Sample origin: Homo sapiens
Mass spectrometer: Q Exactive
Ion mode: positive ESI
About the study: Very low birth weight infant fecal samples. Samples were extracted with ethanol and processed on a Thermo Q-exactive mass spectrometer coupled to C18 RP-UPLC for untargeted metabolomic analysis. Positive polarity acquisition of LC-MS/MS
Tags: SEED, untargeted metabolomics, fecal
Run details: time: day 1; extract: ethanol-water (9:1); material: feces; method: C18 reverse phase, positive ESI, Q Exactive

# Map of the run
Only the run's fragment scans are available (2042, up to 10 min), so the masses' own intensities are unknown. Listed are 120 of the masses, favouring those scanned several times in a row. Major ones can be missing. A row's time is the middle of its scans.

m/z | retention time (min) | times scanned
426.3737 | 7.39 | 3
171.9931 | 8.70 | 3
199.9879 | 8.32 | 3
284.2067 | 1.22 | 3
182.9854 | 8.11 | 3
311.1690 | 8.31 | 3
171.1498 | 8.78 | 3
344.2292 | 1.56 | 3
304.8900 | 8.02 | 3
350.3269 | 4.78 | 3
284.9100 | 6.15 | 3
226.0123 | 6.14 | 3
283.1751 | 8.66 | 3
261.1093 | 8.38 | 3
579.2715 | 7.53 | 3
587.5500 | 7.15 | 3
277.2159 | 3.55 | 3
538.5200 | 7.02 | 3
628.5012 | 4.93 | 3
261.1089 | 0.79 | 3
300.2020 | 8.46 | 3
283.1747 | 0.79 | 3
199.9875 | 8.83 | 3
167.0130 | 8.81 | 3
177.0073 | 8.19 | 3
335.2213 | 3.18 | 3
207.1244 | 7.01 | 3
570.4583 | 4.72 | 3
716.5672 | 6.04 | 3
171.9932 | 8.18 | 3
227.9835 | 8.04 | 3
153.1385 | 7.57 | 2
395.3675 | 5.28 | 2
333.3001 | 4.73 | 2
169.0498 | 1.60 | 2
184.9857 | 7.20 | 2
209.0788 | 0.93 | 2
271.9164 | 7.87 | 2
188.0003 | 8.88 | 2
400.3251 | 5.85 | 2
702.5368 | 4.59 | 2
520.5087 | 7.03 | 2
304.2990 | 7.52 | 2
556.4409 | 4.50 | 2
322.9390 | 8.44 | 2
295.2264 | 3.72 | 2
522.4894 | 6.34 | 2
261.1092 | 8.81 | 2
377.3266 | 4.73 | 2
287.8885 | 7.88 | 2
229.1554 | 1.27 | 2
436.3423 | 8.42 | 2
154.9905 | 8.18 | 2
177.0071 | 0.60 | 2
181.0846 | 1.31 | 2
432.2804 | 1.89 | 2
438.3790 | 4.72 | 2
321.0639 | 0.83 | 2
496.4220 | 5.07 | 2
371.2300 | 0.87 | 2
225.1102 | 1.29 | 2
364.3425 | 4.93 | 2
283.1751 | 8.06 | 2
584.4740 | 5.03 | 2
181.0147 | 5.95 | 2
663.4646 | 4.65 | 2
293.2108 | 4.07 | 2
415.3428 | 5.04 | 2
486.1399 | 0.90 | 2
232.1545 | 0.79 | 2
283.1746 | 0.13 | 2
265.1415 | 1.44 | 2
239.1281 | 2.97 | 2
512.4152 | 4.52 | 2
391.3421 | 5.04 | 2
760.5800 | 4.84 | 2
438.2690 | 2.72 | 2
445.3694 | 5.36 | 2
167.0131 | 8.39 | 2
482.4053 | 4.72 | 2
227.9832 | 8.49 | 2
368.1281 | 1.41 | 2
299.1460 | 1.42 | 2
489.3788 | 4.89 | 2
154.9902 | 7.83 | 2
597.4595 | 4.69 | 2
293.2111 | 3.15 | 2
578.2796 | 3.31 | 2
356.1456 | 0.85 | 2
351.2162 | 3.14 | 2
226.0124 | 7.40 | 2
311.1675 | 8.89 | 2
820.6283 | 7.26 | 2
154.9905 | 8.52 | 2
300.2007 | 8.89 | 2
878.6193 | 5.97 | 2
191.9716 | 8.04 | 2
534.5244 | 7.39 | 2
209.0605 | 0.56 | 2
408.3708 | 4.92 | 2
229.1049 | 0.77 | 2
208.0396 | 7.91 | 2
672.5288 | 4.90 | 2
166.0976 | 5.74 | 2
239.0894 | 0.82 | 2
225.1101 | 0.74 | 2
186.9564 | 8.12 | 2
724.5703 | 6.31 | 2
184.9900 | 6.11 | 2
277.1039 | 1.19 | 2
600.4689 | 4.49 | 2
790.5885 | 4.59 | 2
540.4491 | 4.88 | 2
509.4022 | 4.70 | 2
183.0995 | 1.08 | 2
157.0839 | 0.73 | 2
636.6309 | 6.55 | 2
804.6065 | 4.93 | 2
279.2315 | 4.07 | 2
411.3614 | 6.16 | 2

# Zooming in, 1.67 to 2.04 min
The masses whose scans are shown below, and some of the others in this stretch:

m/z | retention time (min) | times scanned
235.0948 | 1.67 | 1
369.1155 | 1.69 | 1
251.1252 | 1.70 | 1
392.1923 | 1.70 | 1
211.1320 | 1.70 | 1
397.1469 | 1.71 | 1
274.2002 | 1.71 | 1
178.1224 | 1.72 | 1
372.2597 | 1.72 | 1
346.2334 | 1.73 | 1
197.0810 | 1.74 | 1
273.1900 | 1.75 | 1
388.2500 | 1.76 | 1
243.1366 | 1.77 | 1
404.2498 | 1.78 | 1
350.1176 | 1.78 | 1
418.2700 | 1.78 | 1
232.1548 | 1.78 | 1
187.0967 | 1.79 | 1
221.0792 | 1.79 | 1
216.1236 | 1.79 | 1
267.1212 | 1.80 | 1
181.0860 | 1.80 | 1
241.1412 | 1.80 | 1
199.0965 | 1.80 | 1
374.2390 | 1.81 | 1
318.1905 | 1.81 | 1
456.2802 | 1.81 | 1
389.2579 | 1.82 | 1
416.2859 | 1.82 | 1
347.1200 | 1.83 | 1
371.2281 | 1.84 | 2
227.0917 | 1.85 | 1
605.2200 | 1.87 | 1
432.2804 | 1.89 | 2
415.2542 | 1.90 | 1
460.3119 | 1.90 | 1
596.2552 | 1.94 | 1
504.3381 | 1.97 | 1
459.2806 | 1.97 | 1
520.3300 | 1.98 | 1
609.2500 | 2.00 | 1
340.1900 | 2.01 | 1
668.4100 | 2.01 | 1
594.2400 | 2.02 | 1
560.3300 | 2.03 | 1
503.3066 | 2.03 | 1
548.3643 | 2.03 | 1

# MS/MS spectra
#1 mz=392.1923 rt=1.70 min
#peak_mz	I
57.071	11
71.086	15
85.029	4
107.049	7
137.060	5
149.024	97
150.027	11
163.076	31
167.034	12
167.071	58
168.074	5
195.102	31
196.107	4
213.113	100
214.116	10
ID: Tentatively Dihydrosyringin, COc1cc(CCCO)cc(OC)c1OC1OC(CO)C(O)C(O)C1O or a related isomer (C17H26O9, [M+NH4]+). Confidence 0.62. Likely class: Organooxygen compounds.
Peaks: 213.113: C11H17O4+; 195.102: C11H15O3+; 167.071: C9H11O3+; 167.034: C8H7O4+; 163.076: C10H11O2+; 149.024: C8H5O3+; 137.060: C8H9O2+; 107.049: C7H7O+; 85.029: C4H5O2+; 71.086: C5H11+; 57.071: C4H9+

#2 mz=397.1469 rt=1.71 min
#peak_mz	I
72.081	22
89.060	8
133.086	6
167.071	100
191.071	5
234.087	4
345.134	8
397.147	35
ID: Elutes with scan 1, and together they fit one molecule, C17H26O9, as [M+NH4]+ there and [M+Na]+ here. The ion is then C17H26NaO9+.
Peaks: 397.147: C17H26NaO9+ (precursor); 191.071: C11H11O3+; 167.071: C9H11O3+; 133.086: C6H13O3+; 89.060: C4H9O2+

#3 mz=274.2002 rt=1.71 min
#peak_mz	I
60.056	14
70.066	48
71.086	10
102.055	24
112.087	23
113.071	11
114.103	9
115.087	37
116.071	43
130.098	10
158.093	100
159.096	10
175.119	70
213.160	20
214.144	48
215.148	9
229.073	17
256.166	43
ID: The ion is C14H28NO4+. This scan alone may not settle the call. Confidence 0.91.
Peaks: 214.144: C11H20NO3+ (loss of C3H8O); 71.086: C5H11+

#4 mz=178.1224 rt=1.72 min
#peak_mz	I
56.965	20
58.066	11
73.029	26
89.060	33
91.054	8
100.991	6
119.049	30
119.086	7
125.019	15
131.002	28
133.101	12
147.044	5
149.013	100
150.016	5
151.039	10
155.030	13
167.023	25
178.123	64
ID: C11H16NO+; most likely C11H15NO as [M+H]+. No structure assigned. Some main peaks are unassigned, so the spectrum may be mixed.

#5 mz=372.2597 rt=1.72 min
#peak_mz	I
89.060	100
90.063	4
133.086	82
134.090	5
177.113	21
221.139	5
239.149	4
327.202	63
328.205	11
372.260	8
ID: C16H38NO8+; most likely C16H34O8 as [M+NH4]+. No structure assigned. Confidence 0.95. Likely class: Organooxygen compounds.
Structure candidates for C16H34O8 [M+NH4]+, most likely first: CCOCCOCCOCCOCCOCCOCCOCCO (20%); other (80%)
Peaks: 372.260: C16H38NO8+ (precursor); 327.202: C14H31O8+ (loss of C2H7N); 239.149: C10H23O6+; 177.113: C8H17O4+; 133.086: C6H13O3+; 89.060: C4H9O2+

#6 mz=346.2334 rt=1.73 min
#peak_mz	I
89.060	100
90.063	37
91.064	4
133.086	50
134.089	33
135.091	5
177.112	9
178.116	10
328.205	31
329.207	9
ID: [M+NH4]+ of C14H30O8; best candidate, uncertain: heptaethylene glycol, OCCOCCOCCOCCOCCOCCOCCO. What was isolated is the M+2 isotope of that ion. Confidence 0.63.

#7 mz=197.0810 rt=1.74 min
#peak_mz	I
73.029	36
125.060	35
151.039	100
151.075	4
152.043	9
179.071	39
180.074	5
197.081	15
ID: The ion is C10H13O4+. Confidence 1.00. Likely class: Organooxygen compounds.
Peaks: 197.081: C10H13O4+ (precursor); 179.071: C10H11O3+ (loss of H2O); 151.075: C9H11O2+ (loss of CH2O2); 151.039: C8H7O3+ (loss of C2H6O); 125.060: C7H9O2+ (loss of C3H4O2); 73.029: C3H5O2+

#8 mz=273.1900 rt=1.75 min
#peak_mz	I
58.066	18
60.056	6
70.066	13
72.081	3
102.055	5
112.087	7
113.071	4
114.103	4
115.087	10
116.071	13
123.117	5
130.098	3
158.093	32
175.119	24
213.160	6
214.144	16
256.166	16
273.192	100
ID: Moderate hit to Arg-C6:0, C(CNC(=N)N)CC(NC(=O)CCCCC)C(=O)O; C12H24N4O3 as [M+H]+. The formula is firmer than the structure.
Peaks: 273.192: C12H25N4O3+ (precursor); 256.166: C12H22N3O3+ (loss of NH3); 214.144: C11H20NO3+ (loss of CH5N3); 213.160: C11H21N2O2+ (loss of CH4N2O); 175.119: C6H15N4O2+ (loss of C6H10O); 158.093: C6H12N3O2+; 130.098: C5H12N3O+; 116.071: C5H10NO2+; 115.087: C5H11N2O+; 114.103: C5H12N3+; 113.071: C5H9N2O+; 112.087: C5H10N3+; 72.081: C4H10N+; 70.066: C4H8N+

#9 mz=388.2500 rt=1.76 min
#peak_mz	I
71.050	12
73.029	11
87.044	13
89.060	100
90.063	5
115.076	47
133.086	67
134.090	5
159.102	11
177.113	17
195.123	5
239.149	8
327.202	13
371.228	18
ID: Formula candidates: C20H38NO4S+, score 0.18. Low-mass fragments fit 89.060 C4H9O2+, 87.044 C4H7O2+, 73.029 C3H5O2+. Possible markers: 89.060 (polyethylene glycol unit).

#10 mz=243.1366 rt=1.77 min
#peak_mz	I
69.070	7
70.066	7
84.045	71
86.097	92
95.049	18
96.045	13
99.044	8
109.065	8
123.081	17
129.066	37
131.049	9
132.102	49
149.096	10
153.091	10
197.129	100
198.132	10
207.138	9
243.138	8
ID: Low-mass fragments fit 86.097 C5H12N+, 70.066 C4H8N+, 69.070 C5H9+. Possible markers: 86.097 (leucine or isoleucine immonium).

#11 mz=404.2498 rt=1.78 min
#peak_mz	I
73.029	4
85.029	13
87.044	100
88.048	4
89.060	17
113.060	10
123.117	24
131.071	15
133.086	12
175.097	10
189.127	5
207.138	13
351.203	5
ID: Ion formula probably C16H38NO10+. Another ion of the same compound would help confirm this. Confidence 0.75.
Peaks: 351.203: C16H31O8+ (loss of 2 H2O + NH3); 207.138: C13H19O2+; 189.127: C13H17O+; 175.097: C8H15O4+; 133.086: C6H13O3+; 131.071: C6H11O3+; 123.117: C9H15+; 113.060: C6H9O2+; 89.060: C4H9O2+; 87.044: C4H7O2+; 85.029: C4H5O2+; 73.029: C3H5O2+

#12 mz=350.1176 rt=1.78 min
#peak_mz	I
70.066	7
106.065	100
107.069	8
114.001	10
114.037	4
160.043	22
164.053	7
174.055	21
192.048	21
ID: Neutral formula C16H19N3O4S ([M+H]+); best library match Ampicillin, SMILES CC1(C)SC2C(NC(=O)C(N)c3ccccc3)C(=O)N2C1C(=O)O. Belongs to Lactams.
Peaks: 192.048: C10H10NOS+; 174.055: C10H8NO2+; 164.053: C9H10NS+; 160.043: C6H10NO2S+; 114.037: C5H8NS+; 114.001: C4H4NOS+; 106.065: C7H8N+ (*C(N)c1ccccc1); 70.066: C4H8N+

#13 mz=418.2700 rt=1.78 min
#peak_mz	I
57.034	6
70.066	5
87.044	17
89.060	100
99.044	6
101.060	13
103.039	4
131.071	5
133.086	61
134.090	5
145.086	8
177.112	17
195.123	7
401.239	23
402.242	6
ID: Low-mass fragments fit 89.060 C4H9O2+, 87.044 C4H7O2+, 57.034 C3H5O+. Possible markers: 89.060 (polyethylene glycol unit).

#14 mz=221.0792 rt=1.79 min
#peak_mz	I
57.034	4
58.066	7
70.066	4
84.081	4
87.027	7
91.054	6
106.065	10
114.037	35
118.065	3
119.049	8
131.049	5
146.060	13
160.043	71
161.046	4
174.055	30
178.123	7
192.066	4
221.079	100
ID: Ion formula probably C10H14NaO4+. This scan alone may not settle the call. Some main peaks are unassigned, so the spectrum may be mixed.

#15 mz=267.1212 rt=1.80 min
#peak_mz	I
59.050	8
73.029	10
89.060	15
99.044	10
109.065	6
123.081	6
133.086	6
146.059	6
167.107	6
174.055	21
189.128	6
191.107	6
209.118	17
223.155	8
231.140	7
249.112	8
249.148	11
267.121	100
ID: Precursor loses H2O to 249.112. Low-mass fragments fit 109.065 C7H9O+, 89.060 C4H9O2+, 73.029 C3H5O2+, 59.050 C3H7O+. Possible markers: 89.060 (polyethylene glycol unit).

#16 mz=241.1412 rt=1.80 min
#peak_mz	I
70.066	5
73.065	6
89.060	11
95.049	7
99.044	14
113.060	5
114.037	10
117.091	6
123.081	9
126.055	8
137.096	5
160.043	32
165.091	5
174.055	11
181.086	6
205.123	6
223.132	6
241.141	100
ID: Precursor loses H2O to 223.132. Low-mass fragments fit 89.060 C4H9O2+, 70.066 C4H8N+. Possible markers: 89.060 (polyethylene glycol unit), 70.066 (proline immonium).

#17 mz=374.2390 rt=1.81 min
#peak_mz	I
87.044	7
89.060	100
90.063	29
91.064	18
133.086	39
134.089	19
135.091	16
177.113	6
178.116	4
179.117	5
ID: C15H36NO9+; most likely C15H32O9 as [M+NH4]+. No structure assigned. This scan alone may not settle the call. Confidence 0.72.
Structure candidates for C15H32O9 [M+NH4]+, most likely first: 1,3-bis[2-[2-(2-hydroxyethoxy)ethoxy]ethoxy]propan-2-ol, OCCOCCOCCOCC(O)COCCOCCOCCO (7%); OCCOCCOCCOCCOCC(O)COCCOCCO (in silico) (4%); other (89%)
Peaks: 177.113: C8H17O4+; 133.086: C6H13O3+; 89.060: C4H9O2+; 87.044: C4H7O2+

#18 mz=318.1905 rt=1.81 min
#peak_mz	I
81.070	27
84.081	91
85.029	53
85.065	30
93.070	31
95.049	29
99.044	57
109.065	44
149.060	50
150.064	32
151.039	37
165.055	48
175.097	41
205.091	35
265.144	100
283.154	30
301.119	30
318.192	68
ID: The ion is C15H28NO6+. This scan alone may not settle the call. Confidence 0.92.
Peaks: 318.192: C15H28NO6+ (precursor); 283.154: C15H23O5+ (loss of H2O + NH3); 265.144: C15H21O4+ (loss of 2 H2O + NH3); 175.097: C8H15O4+; 165.055: C9H9O3+; 151.039: C8H7O3+; 149.060: C9H9O2+; 109.065: C7H9O+; 99.044: C5H7O2+; 95.049: C6H7O+; 93.070: C7H9+; 85.065: C5H9O+; 85.029: C4H5O2+; 81.070: C6H9+

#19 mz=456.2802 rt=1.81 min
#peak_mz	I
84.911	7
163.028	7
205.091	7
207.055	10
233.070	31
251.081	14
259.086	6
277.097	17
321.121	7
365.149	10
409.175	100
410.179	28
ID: The ion is C20H42NO10+. Another ion of the same compound would help confirm this. Some main peaks are unassigned, so the spectrum may be mixed.

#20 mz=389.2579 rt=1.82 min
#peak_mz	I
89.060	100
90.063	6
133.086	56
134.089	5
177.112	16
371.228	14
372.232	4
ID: Likely Octaethylene glycol, OCCOCCOCCOCCOCCOCCOCCOCCO (C16H34O9, [M+NH4]+). Confidence 0.83. Likely class: Organooxygen compounds. What was isolated is the M+1 isotope of that ion.

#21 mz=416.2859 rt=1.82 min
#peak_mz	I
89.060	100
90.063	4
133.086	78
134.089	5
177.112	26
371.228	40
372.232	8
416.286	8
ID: C18H42NO9+; most likely C18H38O9 as [M+NH4]+. No structure assigned. Confidence 0.84. Likely class: Organooxygen compounds.
Structure candidates for C18H38O9 [M+NH4]+, most likely first: 3,6,9,12,15,18,21,24-octaoxahexacosan-1-ol, CCOCCOCCOCCOCCOCCOCCOCCOCCO (41%); other (59%)
Peaks: 416.286: C18H42NO9+ (precursor); 371.228: C16H35O9+ (loss of C2H7N); 177.112: C8H17O4+; 133.086: C6H13O3+; 89.060: C4H9O2+

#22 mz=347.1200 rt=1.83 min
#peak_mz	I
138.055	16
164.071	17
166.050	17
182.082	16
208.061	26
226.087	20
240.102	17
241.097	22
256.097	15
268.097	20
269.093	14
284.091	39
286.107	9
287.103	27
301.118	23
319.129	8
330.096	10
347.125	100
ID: Formula candidates: C15H20N2NaO6+, score 0.11.

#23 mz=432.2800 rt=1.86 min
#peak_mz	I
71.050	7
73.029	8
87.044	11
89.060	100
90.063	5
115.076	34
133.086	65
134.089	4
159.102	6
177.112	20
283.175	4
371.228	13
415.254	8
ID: Likely Nonaethylene glycol, OCCOCCOCCOCCOCCOCCOCCOCCOCCO (C18H38O10, [M+NH4]+). Confidence 0.85. Likely class: Organooxygen compounds.
Structure candidates for C18H38O10 [M+NH4]+, most likely first: Nonaethylene glycol, OCCOCCOCCOCCOCCOCCOCCOCCOCCO (85%); other (15%)
Peaks: 415.254: C18H39O10+ (loss of NH3); 371.228: C16H35O9+ (*OCCOCCOCCOCCOCCOCCOCCOCCO); 283.175: C12H27O7+ (*OCCOCCOCCOCCOCCOCCO); 177.112: C8H17O4+ (*CCOCCOCCOCCO); 159.102: C8H15O3+; 133.086: C6H13O3+ (*CCOCCOCCO); 115.076: C6H11O2+; 89.060: C4H9O2+ (*CCOCCO); 87.044: C4H7O2+; 73.029: C3H5O2+; 71.050: C4H7O+

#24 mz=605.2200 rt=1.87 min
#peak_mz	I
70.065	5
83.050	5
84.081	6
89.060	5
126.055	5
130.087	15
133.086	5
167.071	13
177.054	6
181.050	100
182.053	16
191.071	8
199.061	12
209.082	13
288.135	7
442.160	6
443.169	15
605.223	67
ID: Tentatively Lyoniresinol 9'-glucoside, COc1cc(C2c3c(cc(OC)c(O)c3OC)CC(CO)C2COC2OC(CO)C(O)C(O)C2O)cc(OC)c1O or a related isomer (C28H38O13, [M+Na]+). This scan alone may not settle the call. Confidence 0.56.
Structure candidates for C28H38O13 [M+Na]+, most likely first: Lyoniresinol 9'-glucoside, COc1cc(C2c3c(cc(OC)c(O)c3OC)CC(CO)C2COC2OC(CO)C(O)C(O)C2O)cc(OC)c1O (20%); COc1cc(CC2COC(c3cc(OC)c(O)c(OC)c3)C2COC2OC(CO)C(O)C(O)C2O)cc(OC)c1O (8%); Lyoniresinol 9-glucoside, COc1cc(C2c3c(cc(OC)c(O)c3OC)CC(COC3OC(CO)C(O)C(O)C3O)C2CO)cc(OC)c1O (3%); other (69%)
Peaks: 605.223: C28H38NaO13+ (precursor); 443.169: C22H28NaO8+; 209.082: C11H13O4+; 199.061: C9H11O5+; 191.071: C11H11O3+; 181.050: C9H9O4+; 177.054: C10H9O3+; 167.071: C9H11O3+; 133.086: C6H13O3+; 89.060: C4H9O2+; 83.050: C5H7O+

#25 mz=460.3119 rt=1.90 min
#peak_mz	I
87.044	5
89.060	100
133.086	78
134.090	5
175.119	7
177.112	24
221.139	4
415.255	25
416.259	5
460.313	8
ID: [M+NH4]+ of C20H42O10; best candidate, uncertain: PEG-10EO, CCOCCOCCOCCOCCOCCOCCOCCOCCOCCO. Confidence 0.55. Likely class: Organooxygen compounds.
Structure candidates for C20H42O10 [M+NH4]+, most likely first: PEG-10EO, CCOCCOCCOCCOCCOCCOCCOCCOCCOCCO (55%); other (45%)
Peaks: 460.313: C20H46NO10+ (precursor); 415.255: C18H39O10+ (loss of C2H7N); 221.139: C10H21O5+; 177.112: C8H17O4+; 133.086: C6H13O3+; 89.060: C4H9O2+; 87.044: C4H7O2+

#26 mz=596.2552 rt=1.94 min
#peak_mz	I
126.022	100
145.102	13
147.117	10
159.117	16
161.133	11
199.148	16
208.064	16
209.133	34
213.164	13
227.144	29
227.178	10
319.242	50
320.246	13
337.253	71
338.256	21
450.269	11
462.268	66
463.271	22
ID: Tentatively 3-Sulfocholyltaurine, CC(CCC(=O)NCCS(=O)(=O)O)C1CCC2C3C(O)CC4CC(OS(=O)(=O)O)CCC4(C)C3CC(O)C12C or a related isomer (C26H45NO10S2, [M+H]+). Confidence 0.52. Likely class: Steroids and steroid derivatives.
Structure candidates for C26H45NO10S2 [M+H]+, most likely first: 3-Sulfocholyltaurine, CC(CCC(=O)NCCS(=O)(=O)O)C1CCC2C3C(O)CC4CC(OS(=O)(=O)O)CCC4(C)C3CC(O)C12C (40%); CC(CCC(=O)NCCS(=O)(=O)O)C1CCC2C3C(OS(=O)(=O)O)CC4CC(O)CCC4(C)C3CC(O)C12C (13%); CC(CCC(=O)NCCS(=O)(=O)O)C1CCC2C3C(OS(=O)(=O)O)C(O)C4CC(O)CCC4(C)C3CCC12C (6%); other (41%)
Peaks: 337.253: C24H33O+; 319.242: C24H31+; 227.178: C17H23+; 227.144: C16H19O+; 213.164: C16H21+; 209.133: C16H17+; 208.064: C7H14NO4S+; 199.148: C15H19+; 161.133: C12H17+; 159.117: C12H15+; 147.117: C11H15+; 145.102: C11H13+; 126.022: C2H8NO3S+

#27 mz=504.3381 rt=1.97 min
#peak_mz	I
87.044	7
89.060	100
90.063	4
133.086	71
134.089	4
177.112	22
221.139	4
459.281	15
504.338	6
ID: [M+NH4]+ of C22H46O11; best candidate, uncertain: CCOCCOCCOCCOCCOCCOCCOCCOCCOCCOCCO. Confidence 0.64. Likely class: Organooxygen compounds.
Structure candidates for C22H46O11 [M+NH4]+, most likely first: CCOCCOCCOCCOCCOCCOCCOCCOCCOCCOCCO (64%); OCCOCCOCCOCCOCCCCOCCOCCOCCOCCOCCO (3%); other (33%)
Peaks: 504.338: C22H50NO11+ (precursor); 459.281: C20H43O11+ (loss of C2H7N); 221.139: C10H21O5+; 177.112: C8H17O4+; 133.086: C6H13O3+; 89.060: C4H9O2+; 87.044: C4H7O2+

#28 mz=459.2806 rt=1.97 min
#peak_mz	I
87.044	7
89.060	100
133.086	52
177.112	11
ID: Likely decaethylene glycol, OCCOCCOCCOCCOCCOCCOCCOCCOCCOCCO (C20H42O11, [M+H]+). Confidence 0.78. Likely class: Organooxygen compounds.
Structure candidates for C20H42O11 [M+H]+, most likely first: decaethylene glycol, OCCOCCOCCOCCOCCOCCOCCOCCOCCOCCO (78%); other (22%)
Peaks: 177.112: C8H17O4+ (*CCOCCOCCOCCO); 133.086: C6H13O3+ (*CCOCCOCCO); 89.060: C4H9O2+ (*CCOCCO); 87.044: C4H7O2+

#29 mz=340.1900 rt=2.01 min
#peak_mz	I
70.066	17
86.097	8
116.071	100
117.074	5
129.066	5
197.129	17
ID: Tentatively CCC(C)C(NC(=O)C1CCC(=O)N1)C(=O)N1CCCC1C(=O)O or a related isomer (C16H25N3O5, [M+H]+). Confidence 0.60.
Peaks: 197.129: C10H17N2O2+; 129.066: C5H9N2O2+; 116.071: C5H10NO2+; 86.097: C5H12N+; 70.066: C4H8N+

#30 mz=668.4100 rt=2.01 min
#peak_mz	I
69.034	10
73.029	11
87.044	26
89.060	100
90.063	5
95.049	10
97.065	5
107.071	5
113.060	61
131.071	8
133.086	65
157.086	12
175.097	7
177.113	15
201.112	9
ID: Formula candidates: C32H63NO11P+, score 0.08. Low-mass fragments fit 89.060 C4H9O2+, 87.044 C4H7O2+, 73.029 C3H5O2+. Possible markers: 89.060 (polyethylene glycol unit).

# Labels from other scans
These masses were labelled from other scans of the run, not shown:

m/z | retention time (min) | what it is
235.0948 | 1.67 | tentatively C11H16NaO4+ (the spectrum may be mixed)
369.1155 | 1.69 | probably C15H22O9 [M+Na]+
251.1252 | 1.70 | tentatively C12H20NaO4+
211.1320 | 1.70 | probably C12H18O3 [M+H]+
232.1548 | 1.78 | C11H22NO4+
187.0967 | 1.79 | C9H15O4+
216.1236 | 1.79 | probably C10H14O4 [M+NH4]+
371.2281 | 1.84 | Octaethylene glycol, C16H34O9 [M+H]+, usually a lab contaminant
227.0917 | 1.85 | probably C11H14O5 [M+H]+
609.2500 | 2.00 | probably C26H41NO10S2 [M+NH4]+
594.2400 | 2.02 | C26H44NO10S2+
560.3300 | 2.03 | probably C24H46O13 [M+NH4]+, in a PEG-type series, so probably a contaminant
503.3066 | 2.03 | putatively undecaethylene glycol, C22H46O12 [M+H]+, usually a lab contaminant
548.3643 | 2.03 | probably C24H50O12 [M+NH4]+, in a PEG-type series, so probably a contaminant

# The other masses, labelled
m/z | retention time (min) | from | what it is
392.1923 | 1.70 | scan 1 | tentatively Dihydrosyringin or an isomer, C17H26O9 [M+NH4]+
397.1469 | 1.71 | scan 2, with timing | probably [M+Na]+ of the molecule that gives 392.1923 (tentatively Dihydrosyringin or an isomer)
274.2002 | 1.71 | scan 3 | probably C14H28NO4+
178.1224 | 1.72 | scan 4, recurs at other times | probably C11H15NO [M+H]+ (the spectrum may be mixed) (perhaps background, or a peak's tail)
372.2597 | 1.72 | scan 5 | probably C16H34O8 [M+NH4]+, in a PEG-type series, so probably a contaminant
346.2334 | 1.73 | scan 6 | perhaps an isotope peak of C14H34NO8+
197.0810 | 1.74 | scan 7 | C10H13O4+
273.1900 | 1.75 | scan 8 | tentatively Arg-C6:0 or an isomer, C12H24N4O3 [M+H]+
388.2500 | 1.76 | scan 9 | unlabelled
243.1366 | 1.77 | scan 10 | unlabelled
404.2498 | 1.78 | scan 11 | tentatively C16H38NO10+
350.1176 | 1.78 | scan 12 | putatively Ampicillin, C16H19N3O4S [M+H]+
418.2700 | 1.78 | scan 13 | unlabelled
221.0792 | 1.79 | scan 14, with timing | probably [M+Na]+ of the molecule that gives 216.1236 (C10H14O4)
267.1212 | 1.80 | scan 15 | unlabelled
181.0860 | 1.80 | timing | probably [M+H-H2O]+ of the molecule that gives 216.1236 (C10H14O4)
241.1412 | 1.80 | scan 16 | unlabelled
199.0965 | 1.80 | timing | probably [M+H]+ of the molecule that gives 216.1236 (C10H14O4)
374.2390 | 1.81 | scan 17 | probably C15H32O9 [M+NH4]+
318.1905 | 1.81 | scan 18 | probably C15H28NO6+
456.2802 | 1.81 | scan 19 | probably C20H42NO10+ (the spectrum may be mixed)
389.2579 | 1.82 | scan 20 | perhaps an isotope peak of C16H38NO9+
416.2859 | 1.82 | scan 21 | probably C18H38O9 [M+NH4]+, in a PEG-type series, so probably a contaminant
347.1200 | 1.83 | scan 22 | unlabelled
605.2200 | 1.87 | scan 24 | tentatively Lyoniresinol 9'-glucoside or an isomer, C28H38O13 [M+Na]+
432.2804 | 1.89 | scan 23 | likely Nonaethylene glycol, C18H38O10 [M+NH4]+, usually a lab contaminant
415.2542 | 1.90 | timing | probably [M+H]+ of the molecule that gives 432.2804 (likely Nonaethylene glycol), usually a lab contaminant
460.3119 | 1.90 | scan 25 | tentatively PEG-10EO, C20H42O10 [M+NH4]+, usually a lab contaminant
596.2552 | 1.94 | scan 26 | tentatively 3-Sulfocholyltaurine or an isomer, C26H45NO10S2 [M+H]+
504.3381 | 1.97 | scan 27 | tentatively CCOCCOCCOCCOCCOCCOCCOCCOCCOCCOCCO, C22H46O11 [M+NH4]+, usually a lab contaminant
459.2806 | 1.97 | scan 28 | likely decaethylene glycol, C20H42O11 [M+H]+, usually a lab contaminant
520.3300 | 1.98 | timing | probably [M+NH4]+ of the molecule that gives 503.3066 (putatively undecaethylene glycol), usually a lab contaminant
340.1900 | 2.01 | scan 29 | tentatively CCC(C)C(NC(=O)C1CCC(=O)N1)C(=O)N1CCCC1C(=O)O or an isomer, C16H25N3O5 [M+H]+
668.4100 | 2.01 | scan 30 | unlabelled

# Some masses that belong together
- At 1.70 min, 2 masses probably come from one molecule, tentatively Dihydrosyringin or an isomer (C17H26O9): 392.1923 [M+NH4]+ and 397.1469 [M+Na]+.
- At 1.79 min, 4 masses probably come from one molecule, C10H14O4: 216.1236 [M+NH4]+, 199.0965 [M+H]+, 221.0792 [M+Na]+ and 181.0860 [M+H-H2O]+.
- At 1.89 min, 2 masses probably come from one molecule, likely Nonaethylene glycol (C18H38O10), usually a lab contaminant: 432.2804 [M+NH4]+ and 415.2542 [M+H]+.
- At 2.03 min, 2 masses probably come from one molecule, putatively undecaethylene glycol (C22H46O12), usually a lab contaminant: 503.3066 [M+H]+ and 520.3300 [M+NH4]+.